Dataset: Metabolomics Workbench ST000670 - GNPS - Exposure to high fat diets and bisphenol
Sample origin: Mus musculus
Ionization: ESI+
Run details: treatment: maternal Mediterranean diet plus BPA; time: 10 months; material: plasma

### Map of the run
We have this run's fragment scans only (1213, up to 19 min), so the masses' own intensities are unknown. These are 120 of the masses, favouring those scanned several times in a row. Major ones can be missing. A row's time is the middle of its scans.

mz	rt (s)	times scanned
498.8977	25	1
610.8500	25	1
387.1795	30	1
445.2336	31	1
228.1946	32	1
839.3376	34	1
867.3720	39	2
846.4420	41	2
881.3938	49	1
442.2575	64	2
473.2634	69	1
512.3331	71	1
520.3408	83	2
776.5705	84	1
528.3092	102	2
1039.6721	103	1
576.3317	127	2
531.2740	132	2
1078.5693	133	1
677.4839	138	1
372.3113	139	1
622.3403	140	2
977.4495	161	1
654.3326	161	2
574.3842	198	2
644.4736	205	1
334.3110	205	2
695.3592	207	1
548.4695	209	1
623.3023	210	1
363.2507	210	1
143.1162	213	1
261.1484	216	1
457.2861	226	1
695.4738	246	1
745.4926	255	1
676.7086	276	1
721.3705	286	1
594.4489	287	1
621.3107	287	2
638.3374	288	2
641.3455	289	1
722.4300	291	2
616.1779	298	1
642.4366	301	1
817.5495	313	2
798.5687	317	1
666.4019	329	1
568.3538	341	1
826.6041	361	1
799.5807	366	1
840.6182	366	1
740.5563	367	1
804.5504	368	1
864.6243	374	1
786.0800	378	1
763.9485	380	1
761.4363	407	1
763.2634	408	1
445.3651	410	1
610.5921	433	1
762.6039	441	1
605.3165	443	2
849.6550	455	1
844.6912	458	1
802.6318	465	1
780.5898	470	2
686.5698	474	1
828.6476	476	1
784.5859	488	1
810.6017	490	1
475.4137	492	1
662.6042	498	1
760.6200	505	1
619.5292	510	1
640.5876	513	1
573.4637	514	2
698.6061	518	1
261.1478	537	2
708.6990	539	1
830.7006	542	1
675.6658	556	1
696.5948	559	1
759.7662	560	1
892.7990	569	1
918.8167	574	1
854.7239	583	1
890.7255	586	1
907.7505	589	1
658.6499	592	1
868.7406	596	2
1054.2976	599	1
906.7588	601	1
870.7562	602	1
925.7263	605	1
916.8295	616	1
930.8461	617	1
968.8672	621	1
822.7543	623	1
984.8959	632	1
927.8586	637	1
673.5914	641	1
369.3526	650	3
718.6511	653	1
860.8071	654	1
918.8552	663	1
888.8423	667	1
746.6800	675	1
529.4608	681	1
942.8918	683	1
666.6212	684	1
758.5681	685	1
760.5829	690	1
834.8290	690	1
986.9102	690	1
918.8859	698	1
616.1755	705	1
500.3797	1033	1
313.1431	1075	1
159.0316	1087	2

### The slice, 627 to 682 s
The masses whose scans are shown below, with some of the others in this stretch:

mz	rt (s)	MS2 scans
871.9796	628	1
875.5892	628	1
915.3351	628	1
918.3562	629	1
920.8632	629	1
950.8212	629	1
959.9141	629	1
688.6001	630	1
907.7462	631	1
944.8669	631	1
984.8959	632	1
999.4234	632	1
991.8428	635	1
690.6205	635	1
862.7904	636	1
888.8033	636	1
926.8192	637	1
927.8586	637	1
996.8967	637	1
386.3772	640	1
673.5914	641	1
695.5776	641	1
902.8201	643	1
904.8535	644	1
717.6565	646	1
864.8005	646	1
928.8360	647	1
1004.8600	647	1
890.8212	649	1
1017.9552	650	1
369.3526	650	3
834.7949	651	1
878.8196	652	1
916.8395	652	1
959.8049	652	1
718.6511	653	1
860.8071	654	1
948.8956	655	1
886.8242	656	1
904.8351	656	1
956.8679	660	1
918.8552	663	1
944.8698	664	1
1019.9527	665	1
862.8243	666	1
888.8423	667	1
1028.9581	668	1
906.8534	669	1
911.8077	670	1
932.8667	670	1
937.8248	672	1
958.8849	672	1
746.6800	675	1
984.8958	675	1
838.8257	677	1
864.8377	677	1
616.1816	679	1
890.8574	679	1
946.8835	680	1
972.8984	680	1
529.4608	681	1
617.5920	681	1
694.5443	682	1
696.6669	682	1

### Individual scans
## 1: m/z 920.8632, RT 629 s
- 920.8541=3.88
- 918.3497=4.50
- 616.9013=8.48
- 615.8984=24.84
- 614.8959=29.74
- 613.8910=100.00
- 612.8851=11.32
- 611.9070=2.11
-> Ion formula probably C58H114NO6+. A better scan would help confirm this. Much of the strong signal is not assigned to this ion.

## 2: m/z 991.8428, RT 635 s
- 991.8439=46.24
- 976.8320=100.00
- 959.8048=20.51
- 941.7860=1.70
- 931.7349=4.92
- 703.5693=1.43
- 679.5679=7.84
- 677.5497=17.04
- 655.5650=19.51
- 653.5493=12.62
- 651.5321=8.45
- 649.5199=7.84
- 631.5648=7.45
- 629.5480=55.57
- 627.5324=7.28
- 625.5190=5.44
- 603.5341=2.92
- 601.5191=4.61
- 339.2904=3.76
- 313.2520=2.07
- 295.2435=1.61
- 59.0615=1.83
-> Ion formula probably C63H111N2O6+. Another ion of the same compound would help confirm this.

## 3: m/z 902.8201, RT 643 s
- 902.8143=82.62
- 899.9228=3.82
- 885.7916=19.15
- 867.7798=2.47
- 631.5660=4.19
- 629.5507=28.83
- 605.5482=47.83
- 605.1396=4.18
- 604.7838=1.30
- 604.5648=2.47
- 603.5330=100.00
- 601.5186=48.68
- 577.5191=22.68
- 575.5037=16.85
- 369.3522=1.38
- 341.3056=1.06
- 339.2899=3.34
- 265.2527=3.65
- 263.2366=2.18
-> Lipid: TG 54:3 (C57H104O6, [M+NH4]+).
Annotated peaks: 902.8143 = C57H108NO6+ (precursor); 885.7916 = C57H105O6+ loss of NH3; 631.5660 = C41H75O4+; 629.5507 = C41H73O4+; 605.5482 = C39H73O4+; 603.5330 = C39H71O4+; 601.5186 = C39H69O4+; 577.5191 = C37H69O4+; 575.5037 = C37H67O4+

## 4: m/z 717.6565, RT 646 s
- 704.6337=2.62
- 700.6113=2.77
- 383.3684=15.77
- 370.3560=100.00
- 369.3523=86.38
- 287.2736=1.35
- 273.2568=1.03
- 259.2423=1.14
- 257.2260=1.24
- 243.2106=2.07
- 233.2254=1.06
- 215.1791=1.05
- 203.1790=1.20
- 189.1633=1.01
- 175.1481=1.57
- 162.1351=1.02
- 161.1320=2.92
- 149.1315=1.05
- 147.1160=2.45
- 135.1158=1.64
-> C50H85O2+; most likely C50H84O2 as [M+H]+. No structure assigned.
Structure candidates for C50H84O2 [M+H]+, most likely first: 28% CCCCCC=CCC=CCCCCCCCCCCCC(=O)OC1CCC2(C)C(=CCC3C2CCC2(C)C(C(C)C=CC(C)C(C)C)CCC32)C1; 18% SE 28:1/22:3, CCCCCC=CCC=CCC=CCCCCCCCCC(=O)OC1CCC2(C)C(=CCC3C2CCC2(C)C(C(C)CCC(C)C(C)C)CCC32)C1; 15% CCC=CCC=CCC=CCCCCCCCCCCCC(=O)OC1CCC2(C)C(=CCC3C2CCC2(C)C(C(C)CCC(C)C(C)C)CCC32)C1; 6% CCCCCCCCCC=CC=CCCCCCCCC(=O)OC1CCC2(C)C(=CCC3C2CCC2(C)C(C(C)C=CC(CC)C(C)C)CCC32)C1; 4% CCCCCCCC=CC=CC=CCCCCCCCC(=O)OC1CCC2(C)C(=CCC3C2CCC2(C)C(C(C)CCC(CC)C(C)C)CCC32)C1; 29% none of these
Annotated peaks: 383.3684 = C28H47+; 369.3523 = C27H45+

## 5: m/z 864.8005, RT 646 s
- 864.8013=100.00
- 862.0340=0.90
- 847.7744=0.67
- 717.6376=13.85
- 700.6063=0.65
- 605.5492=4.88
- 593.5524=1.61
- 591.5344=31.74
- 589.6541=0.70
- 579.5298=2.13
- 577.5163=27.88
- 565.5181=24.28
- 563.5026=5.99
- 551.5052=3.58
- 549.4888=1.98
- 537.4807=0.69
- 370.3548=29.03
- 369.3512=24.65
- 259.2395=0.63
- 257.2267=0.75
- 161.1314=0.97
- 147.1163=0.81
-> triacylglycerol; TG 51:1; C54H102O6; [M+NH4]+.
Annotated peaks: 864.8013 = C54H106NO6+ (precursor); 605.5492 = C39H73O4+; 593.5524 = C38H73O4+; 591.5344 = C38H71O4+; 577.5163 = C37H69O4+; 565.5181 = C36H69O4+; 563.5026 = C36H67O4+; 551.5052 = C35H67O4+; 549.4888 = C35H65O4+; 369.3512 = C27H45+

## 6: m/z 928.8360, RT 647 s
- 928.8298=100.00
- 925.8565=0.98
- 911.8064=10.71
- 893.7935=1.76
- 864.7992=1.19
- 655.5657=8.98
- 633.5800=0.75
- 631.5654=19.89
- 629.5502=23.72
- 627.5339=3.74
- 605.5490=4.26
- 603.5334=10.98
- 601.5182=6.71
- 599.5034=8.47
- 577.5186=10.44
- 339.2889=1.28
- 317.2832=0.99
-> triacylglycerol; TG 56:4; C59H106O6; [M+NH4]+.
Annotated peaks: 928.8298 = C59H110NO6+ (precursor); 911.8064 = C59H107O6+ loss of NH3; 893.7935 = C59H105O5+ loss of H2O + NH3; 864.7992 = C54H106NO6+ loss of C5H4; 655.5657 = C43H75O4+; 631.5654 = C41H75O4+; 629.5502 = C41H73O4+; 627.5339 = C41H71O4+; 605.5490 = C39H73O4+; 603.5334 = C39H71O4+; 601.5182 = C39H69O4+; 599.5034 = C39H67O4+; 577.5186 = C37H69O4+; 339.2889 = C21H39O3+; 317.2832 = C22H37O+

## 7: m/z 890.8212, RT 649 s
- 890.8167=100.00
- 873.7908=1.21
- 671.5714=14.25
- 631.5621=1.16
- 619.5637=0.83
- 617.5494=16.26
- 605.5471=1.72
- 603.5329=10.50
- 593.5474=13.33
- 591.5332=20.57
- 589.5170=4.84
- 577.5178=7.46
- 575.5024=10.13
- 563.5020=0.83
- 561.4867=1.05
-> Lipid: TG 53:2 (C56H104O6, [M+NH4]+). Only the total of carbons and double bonds is known.
Annotated peaks: 890.8167 = C56H108NO6+ (precursor); 873.7908 = C56H105O6+ loss of NH3; 631.5621 = C41H75O4+; 619.5637 = C40H75O4+; 617.5494 = C40H73O4+; 605.5471 = C39H73O4+; 603.5329 = C39H71O4+; 593.5474 = C38H73O4+; 591.5332 = C38H71O4+; 589.5170 = C38H69O4+; 577.5178 = C37H69O4+; 575.5024 = C37H67O4+; 563.5020 = C36H67O4+; 561.4867 = C36H65O4+

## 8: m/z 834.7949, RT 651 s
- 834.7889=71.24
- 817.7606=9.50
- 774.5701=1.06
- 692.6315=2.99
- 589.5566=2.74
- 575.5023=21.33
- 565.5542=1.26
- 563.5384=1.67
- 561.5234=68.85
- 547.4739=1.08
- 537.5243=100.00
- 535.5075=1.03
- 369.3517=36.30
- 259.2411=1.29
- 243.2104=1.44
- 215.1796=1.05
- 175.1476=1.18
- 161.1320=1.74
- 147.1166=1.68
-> C53H104NO5+; most likely C53H100O5 as [M+NH4]+. No structure assigned. Class: Glycerolipids.
Annotated peaks: 834.7889 = C53H104NO5+ (precursor); 817.7606 = C53H101O5+ loss of NH3; 561.5234 = C37H69O3+; 537.5243 = C35H69O3+; 369.3517 = C27H45+

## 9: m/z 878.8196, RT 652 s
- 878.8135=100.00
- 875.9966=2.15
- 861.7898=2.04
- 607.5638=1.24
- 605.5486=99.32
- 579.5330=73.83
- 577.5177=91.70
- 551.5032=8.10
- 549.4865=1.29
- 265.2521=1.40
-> [M+NH4]+ of TG 52:1, C55H104O6 (rule-based lipid annotation).
Annotated peaks: 878.8135 = C55H108NO6+ (precursor); 605.5486 = C39H73O4+; 579.5330 = C37H71O4+; 577.5177 = C37H69O4+; 551.5032 = C35H67O4+

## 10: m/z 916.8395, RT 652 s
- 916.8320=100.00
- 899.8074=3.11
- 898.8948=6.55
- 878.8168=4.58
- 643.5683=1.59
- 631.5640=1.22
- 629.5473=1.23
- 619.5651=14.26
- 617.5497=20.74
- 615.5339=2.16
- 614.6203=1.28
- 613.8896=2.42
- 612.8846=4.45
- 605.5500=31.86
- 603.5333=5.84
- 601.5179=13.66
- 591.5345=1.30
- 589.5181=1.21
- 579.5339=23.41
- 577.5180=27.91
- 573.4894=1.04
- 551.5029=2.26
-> triacylglycerol; TG 55:3; C58H106O6; [M+NH4]+.
Annotated peaks: 916.8320 = C58H110NO6+ (precursor); 899.8074 = C58H107O6+ loss of NH3; 878.8168 = C55H108NO6+ loss of C3H2; 643.5683 = C42H75O4+; 619.5651 = C40H75O4+; 617.5497 = C40H73O4+; 615.5339 = C40H71O4+; 614.6203 = C42H80NO+; 605.5500 = C39H73O4+; 603.5333 = C39H71O4+; 601.5179 = C39H69O4+; 591.5345 = C38H71O4+; 579.5339 = C37H71O4+; 577.5180 = C37H69O4+; 551.5029 = C35H67O4+

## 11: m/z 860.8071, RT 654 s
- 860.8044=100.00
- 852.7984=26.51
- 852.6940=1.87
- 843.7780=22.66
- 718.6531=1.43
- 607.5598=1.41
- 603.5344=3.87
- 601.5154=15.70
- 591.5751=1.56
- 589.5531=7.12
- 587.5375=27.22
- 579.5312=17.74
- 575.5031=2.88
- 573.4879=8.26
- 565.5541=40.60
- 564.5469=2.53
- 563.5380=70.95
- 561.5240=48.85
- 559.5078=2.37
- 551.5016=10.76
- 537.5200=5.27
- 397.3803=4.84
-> C55H106NO5+; most likely C55H102O5 as [M+NH4]+. No structure assigned. Class: Glycerolipids.
Annotated peaks: 860.8044 = C55H106NO5+ (precursor); 843.7780 = C55H103O5+ loss of NH3; 603.5344 = C39H71O4+; 589.5531 = C39H73O3+; 587.5375 = C39H71O3+; 579.5312 = C37H71O4+; 575.5031 = C37H67O4+; 565.5541 = C37H73O3+; 563.5380 = C37H71O3+; 561.5240 = C37H69O3+; 551.5016 = C35H67O4+; 537.5200 = C35H69O3+; 397.3803 = C29H49+

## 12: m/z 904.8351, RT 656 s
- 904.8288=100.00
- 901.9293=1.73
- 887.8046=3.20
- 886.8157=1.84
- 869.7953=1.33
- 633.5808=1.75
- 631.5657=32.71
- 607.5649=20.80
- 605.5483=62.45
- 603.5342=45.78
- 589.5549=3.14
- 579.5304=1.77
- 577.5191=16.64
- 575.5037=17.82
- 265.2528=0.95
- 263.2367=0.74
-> triacylglycerol; TG 54:2; C57H106O6; [M+NH4]+.
Annotated peaks: 904.8288 = C57H110NO6+ (precursor); 887.8046 = C57H107O6+ loss of NH3; 631.5657 = C41H75O4+; 607.5649 = C39H75O4+; 605.5483 = C39H73O4+; 603.5342 = C39H71O4+; 589.5549 = C39H73O3+; 577.5191 = C37H69O4+; 575.5037 = C37H67O4+

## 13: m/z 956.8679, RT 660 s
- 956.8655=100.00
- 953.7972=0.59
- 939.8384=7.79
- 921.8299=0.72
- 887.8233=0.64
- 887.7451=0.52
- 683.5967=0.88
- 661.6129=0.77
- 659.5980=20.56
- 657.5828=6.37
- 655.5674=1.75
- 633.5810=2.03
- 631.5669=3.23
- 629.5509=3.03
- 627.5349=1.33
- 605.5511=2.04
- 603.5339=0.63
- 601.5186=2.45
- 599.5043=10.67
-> [M+NH4]+ of TG 58:4, C61H110O6 (rule-based lipid annotation). Sum composition; the individual chains are not resolved.
Annotated peaks: 956.8655 = C61H114NO6+ (precursor); 939.8384 = C61H111O6+ loss of NH3; 683.5967 = C45H79O4+; 659.5980 = C43H79O4+; 657.5828 = C43H77O4+; 655.5674 = C43H75O4+; 633.5810 = C41H77O4+; 631.5669 = C41H75O4+; 629.5509 = C41H73O4+; 627.5349 = C41H71O4+; 605.5511 = C39H73O4+; 601.5186 = C39H69O4+; 599.5043 = C39H67O4+

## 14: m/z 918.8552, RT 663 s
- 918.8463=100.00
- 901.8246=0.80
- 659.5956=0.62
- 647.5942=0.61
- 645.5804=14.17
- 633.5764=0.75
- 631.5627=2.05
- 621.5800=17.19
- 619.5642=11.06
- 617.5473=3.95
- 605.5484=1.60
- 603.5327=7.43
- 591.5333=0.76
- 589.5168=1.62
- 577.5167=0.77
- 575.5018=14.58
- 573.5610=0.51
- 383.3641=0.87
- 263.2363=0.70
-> Level 3: TG 55:2 | C58H108O6 | [M+NH4]+. Only the total of carbons and double bonds is known.
Annotated peaks: 918.8463 = C58H112NO6+ (precursor); 901.8246 = C58H109O6+ loss of NH3; 645.5804 = C42H77O4+; 631.5627 = C41H75O4+; 621.5800 = C40H77O4+; 619.5642 = C40H75O4+; 617.5473 = C40H73O4+; 605.5484 = C39H73O4+; 603.5327 = C39H71O4+; 591.5333 = C38H71O4+; 589.5168 = C38H69O4+; 577.5167 = C37H69O4+; 575.5018 = C37H67O4+; 383.3641 = C28H47+; 263.2363 = C18H31O+

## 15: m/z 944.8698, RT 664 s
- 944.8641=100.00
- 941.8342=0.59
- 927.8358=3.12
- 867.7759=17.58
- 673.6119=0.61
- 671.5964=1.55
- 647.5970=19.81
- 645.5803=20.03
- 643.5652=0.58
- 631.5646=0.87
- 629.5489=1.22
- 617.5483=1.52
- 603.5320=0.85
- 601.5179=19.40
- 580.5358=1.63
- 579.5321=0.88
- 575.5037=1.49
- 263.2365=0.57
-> Level 3: TG 57:3 | C60H110O6 | [M+NH4]+.
Annotated peaks: 944.8641 = C60H114NO6+ (precursor); 927.8358 = C60H111O6+ loss of NH3; 867.7759 = C57H103O5+; 671.5964 = C44H79O4+; 647.5970 = C42H79O4+; 645.5803 = C42H77O4+; 631.5646 = C41H75O4+; 629.5489 = C41H73O4+; 617.5483 = C40H73O4+; 603.5320 = C39H71O4+; 601.5179 = C39H69O4+; 579.5321 = C37H71O4+; 575.5037 = C37H67O4+

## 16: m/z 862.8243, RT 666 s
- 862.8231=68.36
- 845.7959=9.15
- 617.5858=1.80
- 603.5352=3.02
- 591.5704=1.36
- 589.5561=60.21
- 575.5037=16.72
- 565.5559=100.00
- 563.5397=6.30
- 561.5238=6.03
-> Ion formula probably C55H108NO5+.
Annotated peaks: 862.8231 = C55H108NO5+ (precursor); 845.7959 = C55H105O5+ loss of NH3; 589.5561 = C39H73O3+; 565.5559 = C37H73O3+; 563.5397 = C37H71O3+; 561.5238 = C37H69O3+

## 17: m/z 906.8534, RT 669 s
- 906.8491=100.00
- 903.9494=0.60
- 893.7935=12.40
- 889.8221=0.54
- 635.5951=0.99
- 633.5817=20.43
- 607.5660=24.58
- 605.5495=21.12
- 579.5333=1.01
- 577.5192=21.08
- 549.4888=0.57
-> Lipid: TG 54:1 (C57H108O6, [M+NH4]+).
Annotated peaks: 906.8491 = C57H112NO6+ (precursor); 635.5951 = C41H79O4+; 633.5817 = C41H77O4+; 607.5660 = C39H75O4+; 605.5495 = C39H73O4+; 579.5333 = C37H71O4+; 577.5192 = C37H69O4+

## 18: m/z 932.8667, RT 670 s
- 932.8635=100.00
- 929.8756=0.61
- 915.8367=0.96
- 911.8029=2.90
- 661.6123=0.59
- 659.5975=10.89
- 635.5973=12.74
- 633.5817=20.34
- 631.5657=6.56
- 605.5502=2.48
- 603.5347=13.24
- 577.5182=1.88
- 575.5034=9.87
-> Level 3: TG 56:2 | C59H110O6 | [M+NH4]+.
Annotated peaks: 932.8635 = C59H114NO6+ (precursor); 915.8367 = C59H111O6+ loss of NH3; 659.5975 = C43H79O4+; 635.5973 = C41H79O4+; 633.5817 = C41H77O4+; 631.5657 = C41H75O4+; 605.5502 = C39H73O4+; 603.5347 = C39H71O4+; 577.5182 = C37H69O4+; 575.5034 = C37H67O4+

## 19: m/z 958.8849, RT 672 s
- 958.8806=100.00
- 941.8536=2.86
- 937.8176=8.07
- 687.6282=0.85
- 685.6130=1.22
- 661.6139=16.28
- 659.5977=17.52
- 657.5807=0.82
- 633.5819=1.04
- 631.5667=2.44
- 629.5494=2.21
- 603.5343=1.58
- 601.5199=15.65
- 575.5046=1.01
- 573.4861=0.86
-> Level 3: TG 58:3 | C61H112O6 | [M+NH4]+. Only the total of carbons and double bonds is known.
Annotated peaks: 958.8806 = C61H116NO6+ (precursor); 941.8536 = C61H113O6+ loss of NH3; 687.6282 = C45H83O4+; 685.6130 = C45H81O4+; 661.6139 = C43H81O4+; 659.5977 = C43H79O4+; 657.5807 = C43H77O4+; 633.5819 = C41H77O4+; 631.5667 = C41H75O4+; 629.5494 = C41H73O4+; 603.5343 = C39H71O4+; 601.5199 = C39H69O4+; 575.5046 = C37H67O4+; 573.4861 = C37H65O4+

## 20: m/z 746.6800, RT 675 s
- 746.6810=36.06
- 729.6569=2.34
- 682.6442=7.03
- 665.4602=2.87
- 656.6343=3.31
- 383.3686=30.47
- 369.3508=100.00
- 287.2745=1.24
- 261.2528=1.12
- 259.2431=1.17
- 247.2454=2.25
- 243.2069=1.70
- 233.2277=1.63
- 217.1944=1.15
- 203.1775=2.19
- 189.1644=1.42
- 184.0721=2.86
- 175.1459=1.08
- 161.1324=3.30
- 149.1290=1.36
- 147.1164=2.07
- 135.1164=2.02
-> Lipid: CE 24:4 (C51H84O2, [M+NH4]+).
Annotated peaks: 746.6810 = C51H88NO2+ (precursor); 682.6442 = C46H84NO2+ loss of C5H4; 383.3686 = C28H47+; 369.3508 = C27H45+

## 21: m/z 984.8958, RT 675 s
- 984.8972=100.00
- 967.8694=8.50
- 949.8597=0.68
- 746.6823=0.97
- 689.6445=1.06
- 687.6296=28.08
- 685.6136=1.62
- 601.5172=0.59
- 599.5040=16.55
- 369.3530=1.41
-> triacylglycerol; TG 60:4; C63H114O6; [M+NH4]+.
Annotated peaks: 984.8972 = C63H118NO6+ (precursor); 967.8694 = C63H115O6+ loss of NH3; 687.6296 = C45H83O4+; 685.6136 = C45H81O4+; 599.5040 = C39H67O4+; 369.3530 = C27H45+

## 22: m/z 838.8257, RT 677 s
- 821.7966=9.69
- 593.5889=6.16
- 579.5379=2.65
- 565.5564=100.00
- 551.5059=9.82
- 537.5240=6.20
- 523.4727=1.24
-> Ion formula probably C53H108NO5+.
Annotated peaks: 821.7966 = C53H105O5+ loss of NH3; 593.5889 = C39H77O3+; 565.5564 = C37H73O3+; 537.5240 = C35H69O3+

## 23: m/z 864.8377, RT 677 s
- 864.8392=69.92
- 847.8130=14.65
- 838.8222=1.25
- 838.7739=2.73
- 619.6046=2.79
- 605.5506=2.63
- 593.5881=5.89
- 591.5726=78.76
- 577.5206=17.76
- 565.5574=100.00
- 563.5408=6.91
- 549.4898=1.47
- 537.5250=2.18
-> Ion formula probably C55H110NO5+.
Annotated peaks: 864.8392 = C55H110NO5+ (precursor); 847.8130 = C55H107O5+ loss of NH3; 593.5881 = C39H77O3+; 591.5726 = C39H75O3+; 565.5574 = C37H73O3+; 563.5408 = C37H71O3+

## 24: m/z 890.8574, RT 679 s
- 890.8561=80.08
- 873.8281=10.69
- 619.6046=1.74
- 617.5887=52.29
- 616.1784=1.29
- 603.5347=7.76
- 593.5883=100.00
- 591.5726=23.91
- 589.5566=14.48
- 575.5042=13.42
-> Ion formula probably C57H112NO5+.
Annotated peaks: 890.8561 = C57H112NO5+ (precursor); 873.8281 = C57H109O5+ loss of NH3; 617.5887 = C41H77O3+; 593.5883 = C39H77O3+; 591.5726 = C39H75O3+; 589.5566 = C39H73O3+

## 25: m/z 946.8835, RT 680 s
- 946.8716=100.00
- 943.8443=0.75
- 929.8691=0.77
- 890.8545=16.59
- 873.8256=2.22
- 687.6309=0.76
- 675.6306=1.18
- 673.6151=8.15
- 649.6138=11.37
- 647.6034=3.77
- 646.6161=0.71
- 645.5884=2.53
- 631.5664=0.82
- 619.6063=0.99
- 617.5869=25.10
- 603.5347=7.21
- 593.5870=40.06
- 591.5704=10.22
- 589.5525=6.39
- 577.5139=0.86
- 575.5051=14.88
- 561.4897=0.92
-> Ion formula C60H116NO6+; adduct and structure open. Class: Glycerolipids.
Annotated peaks: 946.8716 = C60H116NO6+ (precursor); 890.8545 = C57H112NO5+ loss of C3H4O; 873.8256 = C57H109O5+ loss of C3H7NO; 673.6151 = C44H81O4+; 649.6138 = C42H81O4+; 617.5869 = C41H77O3+; 603.5347 = C39H71O4+; 593.5870 = C39H77O3+; 591.5704 = C39H75O3+; 589.5525 = C39H73O3+; 575.5051 = C37H67O4+

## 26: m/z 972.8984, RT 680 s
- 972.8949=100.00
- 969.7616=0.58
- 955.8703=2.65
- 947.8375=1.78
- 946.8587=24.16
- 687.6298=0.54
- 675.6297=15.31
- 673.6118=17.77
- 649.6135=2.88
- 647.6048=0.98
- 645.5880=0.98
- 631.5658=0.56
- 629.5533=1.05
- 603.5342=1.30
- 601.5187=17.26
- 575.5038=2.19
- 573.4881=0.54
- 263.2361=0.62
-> [M+NH4]+ of TG 59:3, C62H114O6 (rule-based lipid annotation).
Annotated peaks: 972.8949 = C62H118NO6+ (precursor); 955.8703 = C62H115O6+ loss of NH3; 675.6297 = C44H83O4+; 673.6118 = C44H81O4+; 649.6135 = C42H81O4+; 629.5533 = C41H73O4+; 603.5342 = C39H71O4+; 601.5187 = C39H69O4+; 575.5038 = C37H67O4+

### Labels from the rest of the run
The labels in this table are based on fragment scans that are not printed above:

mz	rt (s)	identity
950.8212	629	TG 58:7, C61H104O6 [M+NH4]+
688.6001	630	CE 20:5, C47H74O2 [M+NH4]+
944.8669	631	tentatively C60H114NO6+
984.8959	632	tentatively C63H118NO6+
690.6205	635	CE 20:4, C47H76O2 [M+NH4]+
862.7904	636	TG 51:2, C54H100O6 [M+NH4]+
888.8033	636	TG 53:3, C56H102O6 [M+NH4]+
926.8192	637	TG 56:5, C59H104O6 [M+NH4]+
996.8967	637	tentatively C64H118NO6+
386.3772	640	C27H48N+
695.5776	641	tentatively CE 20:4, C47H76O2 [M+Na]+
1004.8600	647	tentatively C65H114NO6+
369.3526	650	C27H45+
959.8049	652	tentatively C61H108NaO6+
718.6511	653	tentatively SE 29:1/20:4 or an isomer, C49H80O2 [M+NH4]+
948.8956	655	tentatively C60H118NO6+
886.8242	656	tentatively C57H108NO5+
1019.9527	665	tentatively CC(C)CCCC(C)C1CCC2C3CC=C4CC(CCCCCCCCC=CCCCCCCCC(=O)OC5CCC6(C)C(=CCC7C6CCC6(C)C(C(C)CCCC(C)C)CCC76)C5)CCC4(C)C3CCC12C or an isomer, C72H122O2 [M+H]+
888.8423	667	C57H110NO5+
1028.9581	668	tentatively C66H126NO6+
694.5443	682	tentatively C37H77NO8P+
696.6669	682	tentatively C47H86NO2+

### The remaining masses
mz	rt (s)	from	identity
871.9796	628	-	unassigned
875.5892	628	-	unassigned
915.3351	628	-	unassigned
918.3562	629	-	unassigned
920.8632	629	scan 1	tentatively C58H114NO6+ (the spectrum may be mixed)
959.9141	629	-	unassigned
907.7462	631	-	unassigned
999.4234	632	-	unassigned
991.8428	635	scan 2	tentatively C63H111N2O6+
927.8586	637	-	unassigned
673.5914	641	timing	probably [M+H]+ of the molecule that gives 695.5776 (tentatively CE 20:4)
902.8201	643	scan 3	TG 54:3, C57H104O6 [M+NH4]+
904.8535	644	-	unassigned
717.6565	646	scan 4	probably C50H84O2 [M+H]+
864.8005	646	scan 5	TG 51:1, C54H102O6 [M+NH4]+
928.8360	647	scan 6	TG 56:4, C59H106O6 [M+NH4]+
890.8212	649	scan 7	TG 53:2, C56H104O6 [M+NH4]+
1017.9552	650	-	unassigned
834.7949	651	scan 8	probably C53H100O5 [M+NH4]+
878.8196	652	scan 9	TG 52:1, C55H104O6 [M+NH4]+
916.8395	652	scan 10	TG 55:3, C58H106O6 [M+NH4]+
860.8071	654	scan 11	probably C55H102O5 [M+NH4]+
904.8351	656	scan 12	TG 54:2, C57H106O6 [M+NH4]+
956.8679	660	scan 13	TG 58:4, C61H110O6 [M+NH4]+
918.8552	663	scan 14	TG 55:2, C58H108O6 [M+NH4]+
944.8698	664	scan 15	TG 57:3, C60H110O6 [M+NH4]+
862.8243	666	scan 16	tentatively C55H108NO5+
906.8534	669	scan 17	TG 54:1, C57H108O6 [M+NH4]+
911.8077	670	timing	probably [M+Na]+ of the molecule that gives 906.8534 (TG 54:1)
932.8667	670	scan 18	TG 56:2, C59H110O6 [M+NH4]+
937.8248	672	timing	probably [M+Na]+ of the molecule that gives 932.8667 (TG 56:2)
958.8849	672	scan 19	TG 58:3, C61H112O6 [M+NH4]+
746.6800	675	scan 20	CE 24:4, C51H84O2 [M+NH4]+
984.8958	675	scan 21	TG 60:4, C63H114O6 [M+NH4]+
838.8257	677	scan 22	tentatively C53H108NO5+
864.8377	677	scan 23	tentatively C55H110NO5+
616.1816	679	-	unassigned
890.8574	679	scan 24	tentatively C57H112NO5+
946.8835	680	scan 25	C60H116NO6+
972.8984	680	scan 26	TG 59:3, C62H114O6 [M+NH4]+
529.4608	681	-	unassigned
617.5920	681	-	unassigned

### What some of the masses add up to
- At 641 s, 2 masses probably come from one molecule, tentatively CE 20:4 (C47H76O2): 695.5776 [M+Na]+ and 673.5914 [M+H]+.
- At 669 s, 2 masses probably come from one molecule, TG 54:1 (C57H108O6): 906.8534 [M+NH4]+ and 911.8077 [M+Na]+.
- At 670 s, 2 masses probably come from one molecule, TG 56:2 (C59H110O6): 932.8667 [M+NH4]+ and 937.8248 [M+Na]+.